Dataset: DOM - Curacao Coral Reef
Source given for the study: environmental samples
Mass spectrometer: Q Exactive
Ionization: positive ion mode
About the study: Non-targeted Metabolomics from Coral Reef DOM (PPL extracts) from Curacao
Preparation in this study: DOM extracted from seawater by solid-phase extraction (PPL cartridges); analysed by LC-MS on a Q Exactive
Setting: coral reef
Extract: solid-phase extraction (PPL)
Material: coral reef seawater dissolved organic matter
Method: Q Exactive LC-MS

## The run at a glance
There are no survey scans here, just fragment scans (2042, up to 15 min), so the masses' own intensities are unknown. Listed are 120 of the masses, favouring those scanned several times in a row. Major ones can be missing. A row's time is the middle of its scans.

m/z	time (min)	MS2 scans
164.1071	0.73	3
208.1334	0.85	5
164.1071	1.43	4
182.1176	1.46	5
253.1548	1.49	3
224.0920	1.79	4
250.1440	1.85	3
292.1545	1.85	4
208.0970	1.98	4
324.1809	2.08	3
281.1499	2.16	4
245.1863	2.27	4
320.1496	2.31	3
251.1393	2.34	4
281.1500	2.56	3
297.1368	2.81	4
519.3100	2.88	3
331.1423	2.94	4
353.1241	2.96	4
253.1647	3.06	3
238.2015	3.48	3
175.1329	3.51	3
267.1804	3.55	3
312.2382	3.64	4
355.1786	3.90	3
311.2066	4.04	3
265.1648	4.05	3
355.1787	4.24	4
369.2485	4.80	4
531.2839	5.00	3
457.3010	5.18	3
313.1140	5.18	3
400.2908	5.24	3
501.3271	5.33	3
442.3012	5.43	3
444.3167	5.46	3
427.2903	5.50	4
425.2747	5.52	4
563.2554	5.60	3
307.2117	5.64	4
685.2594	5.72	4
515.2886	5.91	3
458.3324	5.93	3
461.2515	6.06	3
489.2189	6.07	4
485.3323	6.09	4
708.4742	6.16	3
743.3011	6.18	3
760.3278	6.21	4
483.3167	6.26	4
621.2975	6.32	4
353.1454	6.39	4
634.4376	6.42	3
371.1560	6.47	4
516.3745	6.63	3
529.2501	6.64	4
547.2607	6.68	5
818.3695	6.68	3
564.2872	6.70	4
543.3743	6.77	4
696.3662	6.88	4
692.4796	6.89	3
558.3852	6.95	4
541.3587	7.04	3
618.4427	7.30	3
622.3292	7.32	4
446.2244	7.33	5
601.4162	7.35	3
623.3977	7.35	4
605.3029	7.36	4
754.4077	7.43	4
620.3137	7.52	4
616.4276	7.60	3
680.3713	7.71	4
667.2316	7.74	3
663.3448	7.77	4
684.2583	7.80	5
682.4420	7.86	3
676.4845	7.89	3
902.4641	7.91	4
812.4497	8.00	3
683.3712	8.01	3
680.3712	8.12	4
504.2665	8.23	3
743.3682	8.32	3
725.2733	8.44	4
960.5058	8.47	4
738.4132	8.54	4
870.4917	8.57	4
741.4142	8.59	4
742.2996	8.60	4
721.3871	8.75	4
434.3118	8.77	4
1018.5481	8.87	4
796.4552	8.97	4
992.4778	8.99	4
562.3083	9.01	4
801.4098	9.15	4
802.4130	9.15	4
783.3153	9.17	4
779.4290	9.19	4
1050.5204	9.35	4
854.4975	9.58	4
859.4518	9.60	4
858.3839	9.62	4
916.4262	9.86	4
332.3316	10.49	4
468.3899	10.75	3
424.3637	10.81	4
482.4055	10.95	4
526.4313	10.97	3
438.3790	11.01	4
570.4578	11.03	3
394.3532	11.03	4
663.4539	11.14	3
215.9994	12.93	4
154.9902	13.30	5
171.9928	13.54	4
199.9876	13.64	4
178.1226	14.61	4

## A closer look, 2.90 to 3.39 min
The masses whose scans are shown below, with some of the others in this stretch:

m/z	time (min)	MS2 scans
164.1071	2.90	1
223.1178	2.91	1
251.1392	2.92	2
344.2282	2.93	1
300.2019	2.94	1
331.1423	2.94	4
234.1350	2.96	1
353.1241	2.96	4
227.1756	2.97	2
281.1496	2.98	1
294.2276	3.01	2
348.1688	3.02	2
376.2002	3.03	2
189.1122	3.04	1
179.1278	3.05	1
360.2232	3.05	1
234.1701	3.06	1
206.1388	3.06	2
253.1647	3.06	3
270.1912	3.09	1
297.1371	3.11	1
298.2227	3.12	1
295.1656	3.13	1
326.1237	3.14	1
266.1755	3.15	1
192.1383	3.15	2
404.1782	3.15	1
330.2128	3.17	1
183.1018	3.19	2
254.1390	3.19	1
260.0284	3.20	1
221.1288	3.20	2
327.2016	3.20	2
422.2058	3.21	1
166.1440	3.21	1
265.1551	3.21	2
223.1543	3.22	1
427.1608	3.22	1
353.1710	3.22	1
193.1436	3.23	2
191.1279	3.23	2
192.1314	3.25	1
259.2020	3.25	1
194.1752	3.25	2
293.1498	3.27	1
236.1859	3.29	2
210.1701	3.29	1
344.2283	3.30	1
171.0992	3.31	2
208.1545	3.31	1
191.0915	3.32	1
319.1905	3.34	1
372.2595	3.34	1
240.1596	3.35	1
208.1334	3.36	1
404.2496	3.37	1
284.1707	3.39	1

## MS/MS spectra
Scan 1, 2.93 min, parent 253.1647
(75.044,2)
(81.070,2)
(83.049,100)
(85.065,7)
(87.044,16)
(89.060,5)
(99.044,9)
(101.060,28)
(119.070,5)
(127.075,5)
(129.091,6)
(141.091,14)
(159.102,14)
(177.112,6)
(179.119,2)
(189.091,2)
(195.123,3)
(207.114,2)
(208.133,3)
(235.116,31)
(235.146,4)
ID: Ion C11H25O6+, likely [M+H]+ of C11H24O6; structure open. (p = 0.98).
Assigned peaks:
m/z 83.049 C5H7O+
m/z 85.065 C5H9O+
m/z 87.044 C4H7O2+
m/z 89.060 C4H9O2+
m/z 99.044 C5H7O2+
m/z 101.060 C5H9O2+
m/z 119.070 C5H11O3+
m/z 127.075 C7H11O2+
m/z 129.091 C7H13O2+
m/z 141.091 C8H13O2+
m/z 159.102 C8H15O3+
m/z 177.112 C8H17O4+ (loss of C3H8O2)

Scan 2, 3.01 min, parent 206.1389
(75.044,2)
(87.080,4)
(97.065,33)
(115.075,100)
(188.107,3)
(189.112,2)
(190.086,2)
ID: Ion C9H20NO4+, likely [M+NH4]+ of C9H16O4; structure open. (p = 0.91).
Assigned peaks:
m/z 97.065 C6H9O+
m/z 115.075 C6H11O2+ (loss of C3H9NO2)

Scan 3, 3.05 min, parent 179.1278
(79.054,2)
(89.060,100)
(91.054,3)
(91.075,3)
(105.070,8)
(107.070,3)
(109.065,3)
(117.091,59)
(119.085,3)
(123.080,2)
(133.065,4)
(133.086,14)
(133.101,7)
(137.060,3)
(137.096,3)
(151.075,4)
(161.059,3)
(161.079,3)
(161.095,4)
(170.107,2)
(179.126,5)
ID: Tentatively 2-[2-(2-Ethoxyethoxy)ethoxy]ethanol, CCOCCOCCOCCO or a related isomer (C8H18O4, [M+H]+). (p = 0.56). Class: Organooxygen compounds.
Assigned peaks:
m/z 89.060 C4H9O2+ (loss of C4H10O2)
m/z 117.091 C6H13O2+ (loss of C2H6O2)
m/z 133.086 C6H13O3+ (loss of C2H6O)
m/z 179.126 C8H19O4+ (precursor)
Possible structures for C8H18O4 [M+H]+ (probability):
2-[2-(2-Ethoxyethoxy)ethoxy]ethanol, CCOCCOCCOCCO, p=0.28
none of these, p=0.72

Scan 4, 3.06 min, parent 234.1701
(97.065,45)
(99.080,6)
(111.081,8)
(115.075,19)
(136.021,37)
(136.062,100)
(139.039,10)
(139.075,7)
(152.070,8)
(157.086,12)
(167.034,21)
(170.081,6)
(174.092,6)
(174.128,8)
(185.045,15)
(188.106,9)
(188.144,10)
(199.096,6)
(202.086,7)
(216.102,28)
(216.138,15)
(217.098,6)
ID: Tentative composition C11H24NO4+. Another ion of the same compound would help confirm this.

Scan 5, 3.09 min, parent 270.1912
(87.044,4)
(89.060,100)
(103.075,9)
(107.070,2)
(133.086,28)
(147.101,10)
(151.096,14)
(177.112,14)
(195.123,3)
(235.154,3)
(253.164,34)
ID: Elutes with scan 1, and the two masses fit one molecule, C11H24O6, as [M+H]+ there and [M+NH4]+ here. Best structure, with high confidence: 2,5,8,11,14-Pentaoxahexadecan-16-ol, COCCOCCOCCOCCOCCO (C11H24O6, [M+NH4]+). (p = 0.92).
Assigned peaks:
m/z 89.060 C4H9O2+
m/z 103.075 C5H11O2+ (piece *CCOCCOC)
m/z 133.086 C6H13O3+
m/z 147.101 C7H15O3+ (piece *CCOCCOCCOC)
m/z 151.096 C6H15O4+ (piece *OCCOCCOCCO)
m/z 177.112 C8H17O4+
m/z 253.164 C11H25O6+ (loss of NH3)
Possible structures for C11H24O6 [M+NH4]+ (probability):
2,5,8,11,14-Pentaoxahexadecan-16-ol, COCCOCCOCCOCCOCCO, p=0.92
none of these, p=0.08

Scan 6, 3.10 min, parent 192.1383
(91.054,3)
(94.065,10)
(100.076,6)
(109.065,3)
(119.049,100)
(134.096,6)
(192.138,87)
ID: Best structure, with high confidence: DEET, CCN(CC)C(=O)c1cccc(C)c1 (C12H17NO, [M+H]+). (p = 0.92). Class: Benzene and substituted derivatives.
Assigned peaks:
m/z 94.065 C6H8N+ (loss of C6H10O)
m/z 100.076 C5H10NO+ (piece *C(=O)N(CC)CC)
m/z 119.049 C8H7O+ (piece *C(=O)c1cccc(C)c1)
m/z 134.096 C9H12N+ (loss of C3H6O)
m/z 192.138 C12H18NO+ (precursor)
Possible structures for C12H17NO [M+H]+ (probability):
DEET, CCN(CC)C(=O)c1cccc(C)c1, p=0.92
none of these, p=0.08

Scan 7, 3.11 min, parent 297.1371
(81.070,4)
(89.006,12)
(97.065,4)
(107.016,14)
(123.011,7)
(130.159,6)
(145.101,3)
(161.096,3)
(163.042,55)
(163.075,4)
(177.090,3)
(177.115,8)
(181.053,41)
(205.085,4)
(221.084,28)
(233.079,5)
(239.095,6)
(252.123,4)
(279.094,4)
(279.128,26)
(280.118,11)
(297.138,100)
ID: By mass alone: 145.101 C11H13+, 97.065 C6H9O+, 81.070 C6H9+.

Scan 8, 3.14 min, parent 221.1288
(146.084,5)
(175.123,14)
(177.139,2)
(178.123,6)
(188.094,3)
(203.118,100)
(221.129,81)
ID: Ion C12H17N2O2+, likely [M+H]+ of C12H16N2O2; structure open. (p = 0.80).
Assigned peaks:
m/z 175.123 C11H15N2+ (loss of CH2O2)
m/z 178.123 C11H16NO+ (loss of HNCO)
m/z 203.118 C12H15N2O+ (loss of H2O)
m/z 221.129 C12H17N2O2+ (precursor)

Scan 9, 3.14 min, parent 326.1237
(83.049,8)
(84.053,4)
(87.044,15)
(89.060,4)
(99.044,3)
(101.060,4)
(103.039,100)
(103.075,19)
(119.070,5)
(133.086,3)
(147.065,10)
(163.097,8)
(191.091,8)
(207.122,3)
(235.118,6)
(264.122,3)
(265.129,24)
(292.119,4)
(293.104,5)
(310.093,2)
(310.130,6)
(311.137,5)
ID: Tentative composition C15H20NO7+. (p = 0.72).
Assigned peaks:
m/z 83.049 C5H7O+
m/z 87.044 C4H7O2+
m/z 103.039 C4H7O3+
m/z 103.075 C5H11O2+
m/z 119.070 C5H11O3+
m/z 147.065 C6H11O4+
m/z 163.097 C7H15O4+
m/z 191.091 C8H15O5+

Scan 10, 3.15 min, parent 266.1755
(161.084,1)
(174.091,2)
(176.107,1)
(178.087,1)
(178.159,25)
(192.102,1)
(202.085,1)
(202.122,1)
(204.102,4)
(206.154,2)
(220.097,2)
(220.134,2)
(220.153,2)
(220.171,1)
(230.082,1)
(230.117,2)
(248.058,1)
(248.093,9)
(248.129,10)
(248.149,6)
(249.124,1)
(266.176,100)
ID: Tentative composition C15H24NO3+. (p = 0.71).
Assigned peaks:
m/z 176.107 C11H14NO+ (loss of C4H10O2)
m/z 178.159 C12H20N+ (loss of C3H4O3)
m/z 204.102 C12H14NO2+
m/z 206.154 C13H20NO+ (loss of C2H4O2)
m/z 220.134 C13H18NO2+ (loss of C2H6O)
m/z 266.176 C15H24NO3+ (precursor)
Possible structures for C15H23NO3 [M+H]+ (probability):
2-acetamido-3-(1-adamantyl)propanoic acid, CC(=O)NC(CC12CC3CC(CC(C3)C1)C2)C(=O)O, p=0.43
2-acetamido-3-(2-adamantyl)propanoic acid, CC(=O)NC(CC1C2CC3CC(C2)CC1C3)C(=O)O, p=0.05
3-(1-acetamidoethyl)adamantane-1-carboxylic acid, CC(=O)NC(C)C12CC3CC(CC(C(=O)O)(C3)C1)C2, p=0.04
none of these, p=0.48

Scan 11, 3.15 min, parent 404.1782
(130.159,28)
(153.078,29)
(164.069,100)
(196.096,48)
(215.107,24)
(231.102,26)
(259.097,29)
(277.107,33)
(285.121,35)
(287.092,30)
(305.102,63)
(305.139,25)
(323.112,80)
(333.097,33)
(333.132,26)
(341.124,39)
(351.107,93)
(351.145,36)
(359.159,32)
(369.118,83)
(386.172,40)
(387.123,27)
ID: Likely metal adduct ion. (p = 0.65)

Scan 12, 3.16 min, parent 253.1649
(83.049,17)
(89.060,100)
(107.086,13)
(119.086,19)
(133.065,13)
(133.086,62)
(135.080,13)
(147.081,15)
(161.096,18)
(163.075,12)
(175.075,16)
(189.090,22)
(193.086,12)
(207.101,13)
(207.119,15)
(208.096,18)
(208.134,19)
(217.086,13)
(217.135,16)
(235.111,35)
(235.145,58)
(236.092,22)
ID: Appears at about the same time as scan 5, and the two masses fit one molecule, C11H24O6, as [M+NH4]+ there and [M+H]+ here. Going by this scan only: By mass alone: 133.086 C6H13O3+, 89.060 C4H9O2+. Possible markers: 133.086 (polyethylene glycol unit), 89.060 (polyethylene glycol unit).

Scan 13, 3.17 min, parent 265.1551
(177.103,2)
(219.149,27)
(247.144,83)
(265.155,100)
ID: Ion C14H21N2O3+, likely [M+H]+ of C14H20N2O3; structure open. (p = 0.95).
Assigned peaks:
m/z 219.149 C13H19N2O+ (loss of CH2O2)
m/z 247.144 C14H19N2O2+ (loss of H2O)
m/z 265.155 C14H21N2O3+ (precursor)

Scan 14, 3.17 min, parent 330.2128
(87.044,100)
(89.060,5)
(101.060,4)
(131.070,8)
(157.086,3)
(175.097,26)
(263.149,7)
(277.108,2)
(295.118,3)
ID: Ion C13H32NO8+, likely [M+NH4]+ of C13H28O8; structure open. A better scan would help confirm this. (p = 0.86).
Assigned peaks:
m/z 87.044 C4H7O2+
m/z 89.060 C4H9O2+
m/z 101.060 C5H9O2+
m/z 131.070 C6H11O3+
m/z 175.097 C8H15O4+
m/z 263.149 C12H23O6+

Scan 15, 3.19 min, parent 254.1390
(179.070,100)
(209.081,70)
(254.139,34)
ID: The ion is C13H20NO4+. (p = 0.97).
Assigned peaks:
m/z 179.070 C10H11O3+ (loss of C3H9NO)
m/z 209.081 C11H13O4+ (loss of C2H7N)
m/z 254.139 C13H20NO4+ (precursor)

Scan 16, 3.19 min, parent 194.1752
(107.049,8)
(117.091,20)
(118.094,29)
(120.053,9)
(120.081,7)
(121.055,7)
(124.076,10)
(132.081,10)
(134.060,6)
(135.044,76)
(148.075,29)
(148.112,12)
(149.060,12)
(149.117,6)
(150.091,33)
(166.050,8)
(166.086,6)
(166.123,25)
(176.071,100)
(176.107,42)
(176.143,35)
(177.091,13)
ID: By mass alone: 149.117 C7H17O3+.

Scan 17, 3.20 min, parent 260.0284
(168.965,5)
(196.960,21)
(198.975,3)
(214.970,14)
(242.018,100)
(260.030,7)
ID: Ion C10H15BrNO2+, likely [M+H]+ of C10H14BrNO2; structure open. (p = 1.00).
Assigned peaks:
m/z 168.965 C7H6Br+ (loss of C3H9NO2)
m/z 196.960 C8H6BrO+
m/z 214.970 C8H8BrO2+ (loss of C2H7N)
m/z 242.018 C10H13BrNO+ (loss of H2O)
m/z 260.030 C10H15BrNO2+ (precursor)
Possible structures for C10H14BrNO2 [M+H]+ (probability):
CN(C)Cc1cc(Br)cc(CO)c1O (in silico), p=0.14
none of these, p=0.86

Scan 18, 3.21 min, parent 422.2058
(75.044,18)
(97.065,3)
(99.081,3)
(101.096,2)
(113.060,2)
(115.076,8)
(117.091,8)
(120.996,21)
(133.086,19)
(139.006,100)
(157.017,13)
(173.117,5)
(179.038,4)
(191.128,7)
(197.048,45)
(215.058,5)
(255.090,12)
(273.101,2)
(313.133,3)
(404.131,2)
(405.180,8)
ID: Ion C15H36NO10S+, likely [M+NH4]+ of C15H32O10S; structure open. (p = 0.71).
Assigned peaks:
m/z 75.044 C3H7O2+
m/z 115.076 C6H11O2+
m/z 117.091 C6H13O2+
m/z 120.996 C3H5O3S+
m/z 133.086 C6H13O3+
m/z 139.006 C3H7O4S+
m/z 157.017 C3H9O5S+
m/z 173.117 C9H17O3+
m/z 179.038 C6H11O4S+
m/z 191.128 C9H19O4+
m/z 197.048 C6H13O5S+
m/z 215.058 C6H15O6S+
m/z 405.180 C15H33O10S+ (loss of NH3)

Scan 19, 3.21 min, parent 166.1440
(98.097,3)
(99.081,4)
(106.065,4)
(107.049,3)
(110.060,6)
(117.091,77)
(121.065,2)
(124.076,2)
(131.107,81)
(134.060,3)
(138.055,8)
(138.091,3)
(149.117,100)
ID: Ion C7H20NO3+, likely [M+NH4]+ of C7H16O3; structure open. (p = 0.95).
Assigned peaks:
m/z 117.091 C6H13O2+
m/z 131.107 C7H15O2+ (loss of H2O + NH3)
m/z 149.117 C7H17O3+ (loss of NH3)

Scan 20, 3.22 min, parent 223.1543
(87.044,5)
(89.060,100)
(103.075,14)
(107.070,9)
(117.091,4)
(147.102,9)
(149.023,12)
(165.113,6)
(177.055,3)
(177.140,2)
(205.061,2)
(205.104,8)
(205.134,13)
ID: Ion C10H23O5+, likely [M+H]+ of C10H22O5; structure open. (p = 1.00). Class: Organooxygen compounds.
Assigned peaks:
m/z 87.044 C4H7O2+
m/z 89.060 C4H9O2+
m/z 103.075 C5H11O2+
m/z 107.070 C4H11O3+
m/z 117.091 C6H13O2+
m/z 147.102 C7H15O3+ (loss of C3H8O2)
m/z 165.113 C7H17O4+ (loss of C3H6O)
Possible structures for C10H22O5 [M+H]+ (probability):
CC(O)COC(C)COCCOCCO (in silico), p=0.16
2-[2-[2-(2-hydroxyethoxy)ethoxy]propoxy]propan-1-ol, CC(CO)OCC(C)OCCOCCO, p=0.08
CC(CO)OC(C)COCCOCCO (in silico), p=0.03
none of these, p=0.73

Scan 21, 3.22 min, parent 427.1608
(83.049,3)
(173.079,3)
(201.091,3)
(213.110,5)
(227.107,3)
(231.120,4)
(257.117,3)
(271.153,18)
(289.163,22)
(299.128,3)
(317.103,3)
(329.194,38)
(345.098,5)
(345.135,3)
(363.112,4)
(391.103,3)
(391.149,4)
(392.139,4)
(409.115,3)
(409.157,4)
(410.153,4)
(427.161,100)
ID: Comes out with scan 18, and the two masses fit one molecule, C15H32O10S, as [M+NH4]+ there and [M+Na]+ here. That would make the ion C15H32NaO10S+.
Assigned peaks:
m/z 83.049 C5H7O+
m/z 173.079 C6H14NaO4+
m/z 201.091 C13H13O2+
m/z 213.110 C9H18NaO4+
m/z 227.107 C15H15O2+
m/z 257.117 C11H22NaO3S+
m/z 271.153 C12H24NaO5+
m/z 289.163 C12H26NaO6+
m/z 329.194 C15H30NaO6+ (loss of H2O4S)
m/z 427.161 C15H32NaO10S+ (precursor)

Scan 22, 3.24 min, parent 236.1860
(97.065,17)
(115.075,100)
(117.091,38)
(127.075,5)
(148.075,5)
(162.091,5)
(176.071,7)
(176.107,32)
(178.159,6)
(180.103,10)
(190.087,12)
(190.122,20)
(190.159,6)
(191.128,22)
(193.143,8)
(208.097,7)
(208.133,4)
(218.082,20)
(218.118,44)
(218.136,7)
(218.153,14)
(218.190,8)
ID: Ion C11H26NO4+, likely [M+NH4]+ of C11H22O4; structure open. (p = 0.82).
Assigned peaks:
m/z 97.065 C6H9O+
m/z 115.075 C6H11O2+
m/z 117.091 C6H13O2+
m/z 127.075 C7H11O2+
m/z 191.128 C9H19O4+ (loss of C2H7N)
m/z 193.143 C9H21O4+ (loss of C2H5N)

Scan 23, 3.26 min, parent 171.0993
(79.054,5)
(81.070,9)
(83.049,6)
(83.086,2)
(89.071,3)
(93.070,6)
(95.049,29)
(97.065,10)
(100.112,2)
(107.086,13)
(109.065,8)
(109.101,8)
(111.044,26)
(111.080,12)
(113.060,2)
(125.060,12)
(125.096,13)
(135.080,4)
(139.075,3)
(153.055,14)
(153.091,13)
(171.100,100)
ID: The ion is C7H16NaO3+. Another ion of the same compound would help confirm this.

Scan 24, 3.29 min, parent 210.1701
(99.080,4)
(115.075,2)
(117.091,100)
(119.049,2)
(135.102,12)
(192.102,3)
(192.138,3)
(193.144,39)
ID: Ion C9H24NO4+, likely [M+NH4]+ of C9H20O4; structure open. (p = 0.99). Class: Organooxygen compounds.
Assigned peaks:
m/z 99.080 C6H11O+
m/z 117.091 C6H13O2+
m/z 135.102 C6H15O3+ (loss of C3H9NO)
m/z 193.144 C9H21O4+ (loss of NH3)
Possible structures for C9H20O4 [M+NH4]+ (probability):
1-[2-(2-hydroxypropoxy)propoxy]propan-2-ol, CC(O)COCC(C)OCC(C)O, p=0.12
3-[3-(3-hydroxypropoxy)propoxy]propan-1-ol, OCCCOCCCOCCCO, p=0.08
none of these, p=0.80

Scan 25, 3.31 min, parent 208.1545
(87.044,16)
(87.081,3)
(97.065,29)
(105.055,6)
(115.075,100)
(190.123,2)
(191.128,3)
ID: Ion C9H22NO4+, likely [M+NH4]+ of C9H18O4; structure open. (p = 0.94).
Assigned peaks:
m/z 87.044 C4H7O2+
m/z 97.065 C6H9O+
m/z 105.055 C4H9O3+
m/z 115.075 C6H11O2+

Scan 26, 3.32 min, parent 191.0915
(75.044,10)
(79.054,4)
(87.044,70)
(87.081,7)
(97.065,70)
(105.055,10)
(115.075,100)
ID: Ion C8H15O5+, likely [M+H]+ of C8H14O5; structure open. (p = 0.88).
Assigned peaks:
m/z 75.044 C3H7O2+
m/z 79.054 C6H7+
m/z 87.044 C4H7O2+
m/z 87.081 C5H11O+
m/z 97.065 C6H9O+ (loss of C2H6O4)
m/z 105.055 C4H9O3+ (loss of C4H6O2)
m/z 115.075 C6H11O2+ (loss of C2H4O3)
Possible structures for C8H14O5 [M+H]+ (probability):
CC(O)CC(=O)OC(C)CC(=O)O, p=0.14
none of these, p=0.86

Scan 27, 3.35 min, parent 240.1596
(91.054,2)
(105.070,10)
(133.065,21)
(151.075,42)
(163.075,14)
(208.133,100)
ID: Ion C13H22NO3+, likely [M+H]+ of C13H21NO3; structure open. (p = 0.97).
Assigned peaks:
m/z 105.070 C8H9+
m/z 151.075 C9H11O2+ (loss of C4H11NO)
m/z 163.075 C10H11O2+
m/z 208.133 C12H18NO2+ (loss of CH4O)

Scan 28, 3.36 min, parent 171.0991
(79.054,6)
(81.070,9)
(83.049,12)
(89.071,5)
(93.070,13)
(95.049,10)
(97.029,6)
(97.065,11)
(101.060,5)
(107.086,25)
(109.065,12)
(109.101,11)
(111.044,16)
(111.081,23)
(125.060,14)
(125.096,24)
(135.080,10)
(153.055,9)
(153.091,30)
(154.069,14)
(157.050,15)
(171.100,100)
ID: Tentative composition C7H16NaO3+. Another ion of the same compound would help confirm this.

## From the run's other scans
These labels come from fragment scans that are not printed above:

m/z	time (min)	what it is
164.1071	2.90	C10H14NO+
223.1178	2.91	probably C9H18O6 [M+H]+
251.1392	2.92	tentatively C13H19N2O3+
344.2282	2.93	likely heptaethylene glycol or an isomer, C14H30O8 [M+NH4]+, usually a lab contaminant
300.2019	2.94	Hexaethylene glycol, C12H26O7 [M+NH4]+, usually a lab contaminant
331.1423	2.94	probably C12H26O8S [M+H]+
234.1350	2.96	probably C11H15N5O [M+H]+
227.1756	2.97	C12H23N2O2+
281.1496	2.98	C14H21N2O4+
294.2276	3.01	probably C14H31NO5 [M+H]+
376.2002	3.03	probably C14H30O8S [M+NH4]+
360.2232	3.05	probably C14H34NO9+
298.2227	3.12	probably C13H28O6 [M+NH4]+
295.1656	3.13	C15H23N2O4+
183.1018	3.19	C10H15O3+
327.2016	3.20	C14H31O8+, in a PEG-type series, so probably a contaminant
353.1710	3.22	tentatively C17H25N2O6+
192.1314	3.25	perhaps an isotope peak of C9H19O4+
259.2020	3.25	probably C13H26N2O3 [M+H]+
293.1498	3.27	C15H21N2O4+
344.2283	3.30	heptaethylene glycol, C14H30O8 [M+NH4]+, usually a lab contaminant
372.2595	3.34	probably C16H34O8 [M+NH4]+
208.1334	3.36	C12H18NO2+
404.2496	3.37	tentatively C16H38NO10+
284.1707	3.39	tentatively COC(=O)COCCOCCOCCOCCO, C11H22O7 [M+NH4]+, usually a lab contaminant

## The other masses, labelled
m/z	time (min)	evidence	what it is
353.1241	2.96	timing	probably [M+Na]+ of the molecule that gives 331.1423 (C12H26O8S)
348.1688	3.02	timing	probably [M+NH4]+ of the molecule that gives 331.1423 (C12H26O8S)
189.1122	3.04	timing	probably [M+H]+ of the molecule that gives 206.1388 (C9H16O4)
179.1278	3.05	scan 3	tentatively 2-[2-(2-Ethoxyethoxy)ethoxy]ethanol or an isomer, C8H18O4 [M+H]+, usually a lab contaminant
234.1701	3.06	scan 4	tentatively C11H24NO4+
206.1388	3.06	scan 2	probably C9H16O4 [M+NH4]+
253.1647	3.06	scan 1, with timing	probably [M+H]+ of the molecule that gives 270.1912 (2,5,8,11,14-Pentaoxahexadecan-16-ol), usually a lab contaminant
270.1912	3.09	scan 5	2,5,8,11,14-Pentaoxahexadecan-16-ol, C11H24O6 [M+NH4]+, usually a lab contaminant
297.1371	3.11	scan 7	unknown
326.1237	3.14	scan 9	tentatively C15H20NO7+
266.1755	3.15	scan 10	tentatively C15H24NO3+
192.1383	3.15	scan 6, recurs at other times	DEET, C12H17NO [M+H]+ (perhaps background, or a peak's tail)
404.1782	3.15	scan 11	probably a metal adduct ion
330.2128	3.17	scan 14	probably C13H28O8 [M+NH4]+
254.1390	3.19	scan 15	C13H20NO4+
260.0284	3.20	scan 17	probably C10H14BrNO2 [M+H]+
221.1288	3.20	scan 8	probably C12H16N2O2 [M+H]+
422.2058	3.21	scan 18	probably C15H32O10S [M+NH4]+
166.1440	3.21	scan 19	probably C7H16O3 [M+NH4]+
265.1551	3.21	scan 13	probably C14H20N2O3 [M+H]+
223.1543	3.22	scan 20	probably C10H22O5 [M+H]+
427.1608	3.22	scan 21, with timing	probably [M+Na]+ of the molecule that gives 422.2058 (C15H32O10S)
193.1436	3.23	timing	probably [M+H]+ of the molecule that gives 210.1701 (C9H20O4)
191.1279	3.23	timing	probably [M+H]+ of the molecule that gives 208.1545 (C9H18O4)
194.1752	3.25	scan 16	unknown
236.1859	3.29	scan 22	probably C11H22O4 [M+NH4]+
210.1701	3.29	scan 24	probably C9H20O4 [M+NH4]+
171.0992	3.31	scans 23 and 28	probably C7H16NaO3+
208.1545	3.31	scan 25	probably C9H18O4 [M+NH4]+
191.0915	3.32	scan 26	probably C8H14O5 [M+H]+
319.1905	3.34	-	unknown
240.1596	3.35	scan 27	probably C13H21NO3 [M+H]+

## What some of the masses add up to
- At 2.94 min, 3 masses probably come from one molecule, C12H26O8S: 331.1423 [M+H]+, 353.1241 [M+Na]+ and 348.1688 [M+NH4]+.
- At 3.06 min, 2 masses probably come from one molecule, C9H16O4: 206.1388 [M+NH4]+ and 189.1122 [M+H]+.
- At 3.09 min, 2 masses probably come from one molecule, 2,5,8,11,14-Pentaoxahexadecan-16-ol (C11H24O6), usually a lab contaminant: 270.1912 [M+NH4]+ and 253.1647 [M+H]+.
- At 3.21 min, 2 masses probably come from one molecule, C15H32O10S: 422.2058 [M+NH4]+ and 427.1608 [M+Na]+.
- At 3.29 min, 2 masses probably come from one molecule, C9H20O4: 210.1701 [M+NH4]+ and 193.1436 [M+H]+.
- At 3.31 min, 2 masses probably come from one molecule, C9H18O4: 208.1545 [M+NH4]+ and 191.1279 [M+H]+.